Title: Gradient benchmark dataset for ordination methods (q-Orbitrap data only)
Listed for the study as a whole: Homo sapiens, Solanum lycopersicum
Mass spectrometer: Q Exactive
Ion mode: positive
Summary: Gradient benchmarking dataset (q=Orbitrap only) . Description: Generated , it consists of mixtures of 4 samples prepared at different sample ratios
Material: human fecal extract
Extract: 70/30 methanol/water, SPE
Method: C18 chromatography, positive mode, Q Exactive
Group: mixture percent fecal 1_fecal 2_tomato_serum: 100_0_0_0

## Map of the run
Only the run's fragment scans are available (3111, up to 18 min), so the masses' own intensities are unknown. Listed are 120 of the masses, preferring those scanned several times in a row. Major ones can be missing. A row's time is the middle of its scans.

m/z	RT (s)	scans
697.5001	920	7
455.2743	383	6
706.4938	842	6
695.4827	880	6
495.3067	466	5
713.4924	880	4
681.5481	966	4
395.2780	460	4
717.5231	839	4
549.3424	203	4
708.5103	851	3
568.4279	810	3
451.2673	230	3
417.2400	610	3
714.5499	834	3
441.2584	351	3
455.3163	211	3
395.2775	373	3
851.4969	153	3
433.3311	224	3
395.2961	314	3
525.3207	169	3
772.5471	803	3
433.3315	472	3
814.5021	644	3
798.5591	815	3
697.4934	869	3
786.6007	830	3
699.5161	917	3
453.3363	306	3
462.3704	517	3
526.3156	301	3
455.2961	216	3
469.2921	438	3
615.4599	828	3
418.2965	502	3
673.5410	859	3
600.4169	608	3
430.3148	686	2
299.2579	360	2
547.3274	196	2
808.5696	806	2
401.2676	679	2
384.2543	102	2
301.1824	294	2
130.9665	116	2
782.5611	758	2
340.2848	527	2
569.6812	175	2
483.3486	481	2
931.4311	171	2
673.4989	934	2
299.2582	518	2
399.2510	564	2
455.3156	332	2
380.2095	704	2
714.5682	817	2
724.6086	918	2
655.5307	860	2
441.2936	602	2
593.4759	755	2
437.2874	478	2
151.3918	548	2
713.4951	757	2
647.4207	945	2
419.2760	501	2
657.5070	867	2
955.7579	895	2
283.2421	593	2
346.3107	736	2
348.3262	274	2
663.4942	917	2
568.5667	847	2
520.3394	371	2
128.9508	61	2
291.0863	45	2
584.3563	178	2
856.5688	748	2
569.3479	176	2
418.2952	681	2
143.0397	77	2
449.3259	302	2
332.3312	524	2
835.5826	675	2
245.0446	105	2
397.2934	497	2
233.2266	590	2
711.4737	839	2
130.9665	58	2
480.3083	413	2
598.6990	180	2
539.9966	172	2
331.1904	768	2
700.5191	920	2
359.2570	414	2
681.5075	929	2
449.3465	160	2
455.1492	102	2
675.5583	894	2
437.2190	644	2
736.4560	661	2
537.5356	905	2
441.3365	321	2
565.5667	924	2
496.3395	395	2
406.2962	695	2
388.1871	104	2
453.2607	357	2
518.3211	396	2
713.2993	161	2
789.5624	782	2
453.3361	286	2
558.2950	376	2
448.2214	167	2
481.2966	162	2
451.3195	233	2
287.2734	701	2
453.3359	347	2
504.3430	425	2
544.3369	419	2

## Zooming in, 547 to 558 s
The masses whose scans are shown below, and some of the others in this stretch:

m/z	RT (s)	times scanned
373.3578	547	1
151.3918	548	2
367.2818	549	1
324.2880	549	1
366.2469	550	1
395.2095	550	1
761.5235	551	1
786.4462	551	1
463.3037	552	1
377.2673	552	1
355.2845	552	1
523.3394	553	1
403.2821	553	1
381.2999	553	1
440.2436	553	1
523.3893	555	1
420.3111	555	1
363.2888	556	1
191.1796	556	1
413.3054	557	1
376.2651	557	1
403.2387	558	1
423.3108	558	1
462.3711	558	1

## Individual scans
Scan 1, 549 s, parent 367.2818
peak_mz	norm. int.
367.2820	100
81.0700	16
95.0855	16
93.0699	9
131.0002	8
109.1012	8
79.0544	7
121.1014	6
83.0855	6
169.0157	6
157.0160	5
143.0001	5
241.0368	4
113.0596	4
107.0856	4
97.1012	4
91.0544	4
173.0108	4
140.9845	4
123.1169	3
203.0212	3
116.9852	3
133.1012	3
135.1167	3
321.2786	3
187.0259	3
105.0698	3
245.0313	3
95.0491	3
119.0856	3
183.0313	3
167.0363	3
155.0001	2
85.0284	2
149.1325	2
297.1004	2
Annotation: By mass alone: 149.1325 C11H17+, 119.0856 C9H11+, 113.0596 C6H9O2+, 109.1012 C8H13+, 107.0856 C8H11+, 105.0698 C8H9+, 97.1012 C7H13+, 95.0855 C7H11+, 95.0491 C6H7O+, 93.0699 C7H9+, 91.0544 C7H7+, 85.0284 C4H5O2+, 83.0855 C6H11+, 81.0700 C6H9+, 79.0544 C6H7+. No confident formula. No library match.

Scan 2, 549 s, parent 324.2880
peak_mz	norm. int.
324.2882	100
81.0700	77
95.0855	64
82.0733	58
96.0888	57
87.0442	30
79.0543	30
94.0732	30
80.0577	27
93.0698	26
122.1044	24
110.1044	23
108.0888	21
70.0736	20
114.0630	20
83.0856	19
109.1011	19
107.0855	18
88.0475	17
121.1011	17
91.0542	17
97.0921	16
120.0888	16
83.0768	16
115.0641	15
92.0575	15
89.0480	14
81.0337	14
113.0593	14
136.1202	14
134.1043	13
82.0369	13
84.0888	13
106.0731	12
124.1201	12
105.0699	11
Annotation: By mass alone: 113.0593 C6H9O2+, 109.1011 C8H13+, 107.0855 C8H11+, 105.0699 C8H9+, 95.0855 C7H11+, 93.0698 C7H9+, 91.0542 C7H7+, 87.0442 C4H7O2+, 83.0856 C6H11+, 81.0700 C6H9+, 81.0337 C5H5O+, 79.0543 C6H7+. No confident formula. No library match.

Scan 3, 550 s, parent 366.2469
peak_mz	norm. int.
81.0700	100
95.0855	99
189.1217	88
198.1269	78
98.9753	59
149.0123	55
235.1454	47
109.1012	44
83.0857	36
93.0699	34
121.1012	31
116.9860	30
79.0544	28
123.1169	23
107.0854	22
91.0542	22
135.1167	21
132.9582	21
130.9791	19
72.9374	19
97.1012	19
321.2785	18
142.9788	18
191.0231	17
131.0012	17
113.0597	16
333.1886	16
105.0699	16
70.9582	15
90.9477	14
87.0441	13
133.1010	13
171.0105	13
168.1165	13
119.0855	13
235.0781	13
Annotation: By mass alone: 119.0855 C9H11+, 113.0597 C6H9O2+, 109.1012 C8H13+, 107.0854 C8H11+, 105.0699 C8H9+, 97.1012 C7H13+, 95.0855 C7H11+, 93.0699 C7H9+, 91.0542 C7H7+, 87.0441 C4H7O2+, 83.0857 C6H11+, 81.0700 C6H9+, 79.0544 C6H7+. No confident formula. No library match.

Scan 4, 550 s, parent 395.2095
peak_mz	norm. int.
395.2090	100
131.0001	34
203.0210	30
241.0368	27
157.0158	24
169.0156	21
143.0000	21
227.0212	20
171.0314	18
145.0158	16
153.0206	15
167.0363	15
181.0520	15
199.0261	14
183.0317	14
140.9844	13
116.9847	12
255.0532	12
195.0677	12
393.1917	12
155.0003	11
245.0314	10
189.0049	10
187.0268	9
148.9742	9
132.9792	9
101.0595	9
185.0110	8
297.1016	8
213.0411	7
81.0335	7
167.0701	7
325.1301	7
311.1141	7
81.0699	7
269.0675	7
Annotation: Likely metal adduct ion. (p = 0.73)

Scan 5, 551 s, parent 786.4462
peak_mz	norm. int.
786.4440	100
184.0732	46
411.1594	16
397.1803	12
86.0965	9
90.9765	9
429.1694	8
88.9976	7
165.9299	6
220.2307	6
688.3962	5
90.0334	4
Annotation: By mass alone: 90.0334 C6H4N+, 86.0965 C5H12N+. No confident formula. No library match.

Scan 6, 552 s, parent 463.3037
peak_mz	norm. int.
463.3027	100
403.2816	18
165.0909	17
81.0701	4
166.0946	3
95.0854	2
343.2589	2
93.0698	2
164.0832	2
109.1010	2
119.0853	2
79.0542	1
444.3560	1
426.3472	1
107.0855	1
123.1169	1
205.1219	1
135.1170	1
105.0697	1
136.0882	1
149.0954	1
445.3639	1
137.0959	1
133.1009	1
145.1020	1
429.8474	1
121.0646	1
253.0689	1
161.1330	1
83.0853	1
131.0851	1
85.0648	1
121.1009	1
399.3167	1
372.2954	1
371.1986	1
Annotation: Mass differences fit C2H4O2 to 403.2816. By mass alone: 119.0853 C9H11+, 109.1010 C8H13+, 107.0855 C8H11+, 105.0697 C8H9+, 95.0854 C7H11+, 93.0698 C7H9+, 81.0701 C6H9+, 79.0542 C6H7+. No confident formula. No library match.

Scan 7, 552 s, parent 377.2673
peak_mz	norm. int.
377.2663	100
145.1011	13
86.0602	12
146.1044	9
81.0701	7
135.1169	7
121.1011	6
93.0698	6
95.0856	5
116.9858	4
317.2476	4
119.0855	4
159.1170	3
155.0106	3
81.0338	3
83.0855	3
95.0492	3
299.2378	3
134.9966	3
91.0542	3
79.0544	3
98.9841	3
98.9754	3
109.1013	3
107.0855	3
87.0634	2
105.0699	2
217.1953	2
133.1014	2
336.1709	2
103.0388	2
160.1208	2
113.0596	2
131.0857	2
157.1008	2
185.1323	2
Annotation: Ion formula probably C23H37O4+. This ion alone may not settle the call. (p = 0.50).
Peaks:
- m/z 79.0544 C6H7+
- m/z 81.0338 C5H5O+
- m/z 81.0701 C6H9+
- m/z 83.0855 C6H11+
- m/z 91.0542 C7H7+
- m/z 93.0698 C7H9+
- m/z 95.0492 C6H7O+
- m/z 95.0856 C7H11+
- m/z 103.0388 C4H7O3+
- m/z 105.0699 C8H9+
- m/z 107.0855 C8H11+
- m/z 109.1013 C8H13+
- m/z 113.0596 C6H9O2+
- m/z 119.0855 C9H11+
- m/z 131.0857 C10H11+
- m/z 145.1011 C11H13+
- m/z 157.1008 C12H13+
- m/z 159.1170 C12H15+
- m/z 185.1323 C14H17+
- m/z 217.1953 C16H25+
- m/z 299.2378 C21H31O+ (C2H6O3 lost)
- m/z 317.2476 C21H33O2+ (C2H4O2 lost)
- m/z 377.2663 C23H37O4+ precursor

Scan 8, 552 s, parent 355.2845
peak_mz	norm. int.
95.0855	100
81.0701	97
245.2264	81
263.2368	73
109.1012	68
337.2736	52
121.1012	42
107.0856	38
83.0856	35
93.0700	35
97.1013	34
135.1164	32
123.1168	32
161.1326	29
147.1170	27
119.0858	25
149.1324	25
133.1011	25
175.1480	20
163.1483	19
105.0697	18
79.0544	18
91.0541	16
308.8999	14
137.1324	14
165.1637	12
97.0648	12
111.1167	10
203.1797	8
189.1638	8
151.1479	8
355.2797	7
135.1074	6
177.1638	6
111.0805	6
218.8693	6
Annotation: C21H39O4+; most likely C21H38O4 as [M+H]+. No structure assigned. (p = 0.95).
Peaks:
- m/z 79.0544 C6H7+
- m/z 81.0701 C6H9+
- m/z 83.0856 C6H11+
- m/z 91.0541 C7H7+
- m/z 93.0700 C7H9+
- m/z 95.0855 C7H11+
- m/z 97.0648 C6H9O+
- m/z 97.1013 C7H13+
- m/z 105.0697 C8H9+
- m/z 107.0856 C8H11+
- m/z 109.1012 C8H13+
- m/z 111.0805 C7H11O+
- m/z 111.1167 C8H15+
- m/z 119.0858 C9H11+
- m/z 137.1324 C10H17+
- m/z 147.1170 C11H15+
- m/z 149.1324 C11H17+
- m/z 151.1479 C11H19+
- m/z 161.1326 C12H17+
- m/z 163.1483 C12H19+
- m/z 165.1637 C12H21+
- m/z 175.1480 C13H19+
- m/z 177.1638 C13H21+
- m/z 189.1638 C14H21+
- m/z 245.2264 C18H29+
- m/z 263.2368 C18H31O+ (C3H8O3 lost)
- m/z 337.2736 C21H37O3+ (H2O lost)

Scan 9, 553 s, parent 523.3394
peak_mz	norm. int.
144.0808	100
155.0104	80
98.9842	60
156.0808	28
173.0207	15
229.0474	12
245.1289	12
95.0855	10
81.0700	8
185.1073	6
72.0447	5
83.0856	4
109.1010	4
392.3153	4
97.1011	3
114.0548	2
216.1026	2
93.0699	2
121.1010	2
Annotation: By mass alone: 156.0808 C11H10N+, 144.0808 C10H10N+, 95.0855 C7H11+, 81.0700 C6H9+, 72.0447 C3H6NO+. No confident formula. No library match.

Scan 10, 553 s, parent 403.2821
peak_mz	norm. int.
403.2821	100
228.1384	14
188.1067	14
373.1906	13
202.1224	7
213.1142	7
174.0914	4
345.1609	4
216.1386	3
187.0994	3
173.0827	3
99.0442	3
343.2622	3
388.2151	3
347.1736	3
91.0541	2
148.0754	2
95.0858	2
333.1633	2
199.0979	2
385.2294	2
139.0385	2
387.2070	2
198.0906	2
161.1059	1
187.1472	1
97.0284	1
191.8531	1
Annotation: The ion is C23H40NaO4+. This ion alone may not settle the call.

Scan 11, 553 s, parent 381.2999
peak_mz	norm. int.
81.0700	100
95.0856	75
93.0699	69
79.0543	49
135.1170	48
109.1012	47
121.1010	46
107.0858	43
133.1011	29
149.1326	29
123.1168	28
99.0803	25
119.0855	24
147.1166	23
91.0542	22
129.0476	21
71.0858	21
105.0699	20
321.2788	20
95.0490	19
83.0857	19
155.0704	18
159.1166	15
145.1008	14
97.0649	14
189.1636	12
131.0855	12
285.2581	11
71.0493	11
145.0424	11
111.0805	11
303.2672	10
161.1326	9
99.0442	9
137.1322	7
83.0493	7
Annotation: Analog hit: Avocadene 1-acetate | C=CCCCCCCCCCCCC(O)CC(O)COC(C)=O | [M+H-H2O]+ | delta +70.0419 | +C4H6O. (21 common, 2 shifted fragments) Ion formula C23H41O4+. The link is tentative.
Peaks:
- m/z 71.0493 C4H7O+
- m/z 79.0543 C6H7+
- m/z 81.0700 C6H9+
- m/z 83.0493 C5H7O+
- m/z 83.0857 C6H11+
- m/z 91.0542 C7H7+
- m/z 93.0699 C7H9+
- m/z 95.0490 C6H7O+
- m/z 95.0856 C7H11+
- m/z 97.0649 C6H9O+
- m/z 99.0803 C6H11O+
- m/z 105.0699 C8H9+
- m/z 107.0858 C8H11+
- m/z 109.1012 C8H13+
- m/z 111.0805 C7H11O+
- m/z 137.1322 C10H17+
- m/z 147.1166 C11H15+
- m/z 149.1326 C11H17+
- m/z 303.2672 C21H35O+ (C2H6O3 lost)
- m/z 321.2788 C21H37O2+ (C2H4O2 lost)

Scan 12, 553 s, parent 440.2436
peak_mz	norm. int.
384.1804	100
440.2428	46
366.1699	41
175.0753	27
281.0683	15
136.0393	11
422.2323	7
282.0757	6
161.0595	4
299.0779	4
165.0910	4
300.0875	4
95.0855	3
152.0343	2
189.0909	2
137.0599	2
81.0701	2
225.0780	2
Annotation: The ion is C26H34NO5+. (p = 0.99).
Peaks:
- m/z 136.0393 C7H6NO2+
- m/z 161.0595 C10H9O2+
- m/z 175.0753 C11H11O2+
- m/z 281.0683 C16H11NO4+•
- m/z 282.0757 C16H12NO4+
- m/z 366.1699 C22H24NO4+ (C4H10O lost)
- m/z 384.1804 C22H26NO5+ (C4H8 lost)
- m/z 422.2323 C26H32NO4+ (H2O lost)
- m/z 440.2428 C26H34NO5+ precursor

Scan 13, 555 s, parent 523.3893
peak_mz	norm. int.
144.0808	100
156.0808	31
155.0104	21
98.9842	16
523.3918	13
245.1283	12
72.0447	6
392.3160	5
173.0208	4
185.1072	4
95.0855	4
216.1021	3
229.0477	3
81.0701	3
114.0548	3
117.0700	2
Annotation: By mass alone: 156.0808 C11H10N+, 144.0808 C10H10N+, 72.0447 C3H6NO+. Ranked ion formulas (unconfirmed): C33H51N2O3+, score 0.34. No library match.

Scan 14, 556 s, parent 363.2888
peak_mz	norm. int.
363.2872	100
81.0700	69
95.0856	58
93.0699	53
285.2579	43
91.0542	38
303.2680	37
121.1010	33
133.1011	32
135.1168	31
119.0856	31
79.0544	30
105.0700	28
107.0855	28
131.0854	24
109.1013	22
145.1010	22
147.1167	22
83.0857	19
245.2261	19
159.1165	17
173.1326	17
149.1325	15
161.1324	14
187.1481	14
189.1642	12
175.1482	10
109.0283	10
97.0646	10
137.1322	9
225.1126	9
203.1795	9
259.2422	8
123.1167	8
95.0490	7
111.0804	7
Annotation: Ion formula probably C23H39O3+. (p = 0.89).
Peaks:
- m/z 79.0544 C6H7+
- m/z 81.0700 C6H9+
- m/z 83.0857 C6H11+
- m/z 91.0542 C7H7+
- m/z 93.0699 C7H9+
- m/z 95.0490 C6H7O+
- m/z 95.0856 C7H11+
- m/z 97.0646 C6H9O+
- m/z 105.0700 C8H9+
- m/z 107.0855 C8H11+
- m/z 109.0283 C6H5O2+
- m/z 109.1013 C8H13+
- m/z 111.0804 C7H11O+
- m/z 119.0856 C9H11+
- m/z 131.0854 C10H11+
- m/z 137.1322 C10H17+
- m/z 145.1010 C11H13+
- m/z 147.1167 C11H15+
- m/z 149.1325 C11H17+
- m/z 159.1165 C12H15+
- m/z 161.1324 C12H17+
- m/z 173.1326 C13H17+
- m/z 175.1482 C13H19+
- m/z 187.1481 C14H19+
- m/z 189.1642 C14H21+
- m/z 203.1795 C15H23+
- m/z 245.2261 C18H29+
- m/z 259.2422 C19H31+
- m/z 285.2579 C21H33+ (C2H6O3 lost)
- m/z 303.2680 C21H35O+ (C2H4O2 lost)
- m/z 363.2872 C23H39O3+ precursor

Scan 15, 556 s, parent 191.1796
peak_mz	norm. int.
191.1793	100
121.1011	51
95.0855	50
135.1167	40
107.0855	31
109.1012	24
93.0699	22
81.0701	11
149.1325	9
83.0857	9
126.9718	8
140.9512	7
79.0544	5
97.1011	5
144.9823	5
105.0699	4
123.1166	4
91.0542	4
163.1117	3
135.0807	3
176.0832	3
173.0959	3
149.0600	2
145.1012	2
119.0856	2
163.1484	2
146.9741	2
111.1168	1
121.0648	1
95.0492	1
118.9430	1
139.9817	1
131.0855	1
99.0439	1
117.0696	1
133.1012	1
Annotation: The ion is C14H23+. (p = 1.00).
Peaks:
- m/z 79.0544 C6H7+
- m/z 81.0701 C6H9+
- m/z 83.0857 C6H11+
- m/z 91.0542 C7H7+
- m/z 93.0699 C7H9+ (C7H14 lost)
- m/z 95.0855 C7H11+ (C7H12 lost)
- m/z 97.1011 C7H13+ (C7H10 lost)
- m/z 105.0699 C8H9+ (C6H14 lost)
- m/z 107.0855 C8H11+ (C6H12 lost)
- m/z 109.1012 C8H13+ (C6H10 lost)
- m/z 119.0856 C9H11+ (C5H12 lost)
- m/z 149.1325 C11H17+ (C3H6 lost)
- m/z 191.1793 C14H23+ precursor

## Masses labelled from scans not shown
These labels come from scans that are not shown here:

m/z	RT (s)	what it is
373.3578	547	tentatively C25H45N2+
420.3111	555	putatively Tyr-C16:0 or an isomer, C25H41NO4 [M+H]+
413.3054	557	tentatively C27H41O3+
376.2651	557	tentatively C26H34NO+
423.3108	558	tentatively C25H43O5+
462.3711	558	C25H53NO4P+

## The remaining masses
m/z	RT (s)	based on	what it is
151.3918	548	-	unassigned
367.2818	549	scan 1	unassigned
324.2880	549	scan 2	unassigned
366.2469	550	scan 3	unassigned
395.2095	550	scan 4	probably a metal adduct ion
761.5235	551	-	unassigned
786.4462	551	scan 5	unassigned
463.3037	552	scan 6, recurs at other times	unassigned (perhaps background, or a peak's tail)
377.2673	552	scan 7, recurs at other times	tentatively C23H37O4+ (perhaps background, or a peak's tail)
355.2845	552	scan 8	probably C21H38O4 [M+H]+
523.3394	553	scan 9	unassigned
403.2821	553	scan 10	probably C23H40NaO4+
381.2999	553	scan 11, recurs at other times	C23H41O4+ (perhaps background, or a peak's tail)
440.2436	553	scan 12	C26H34NO5+
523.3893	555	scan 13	unassigned
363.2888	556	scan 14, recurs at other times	tentatively C23H39O3+ (perhaps background, or a peak's tail)
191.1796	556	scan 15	C14H23+
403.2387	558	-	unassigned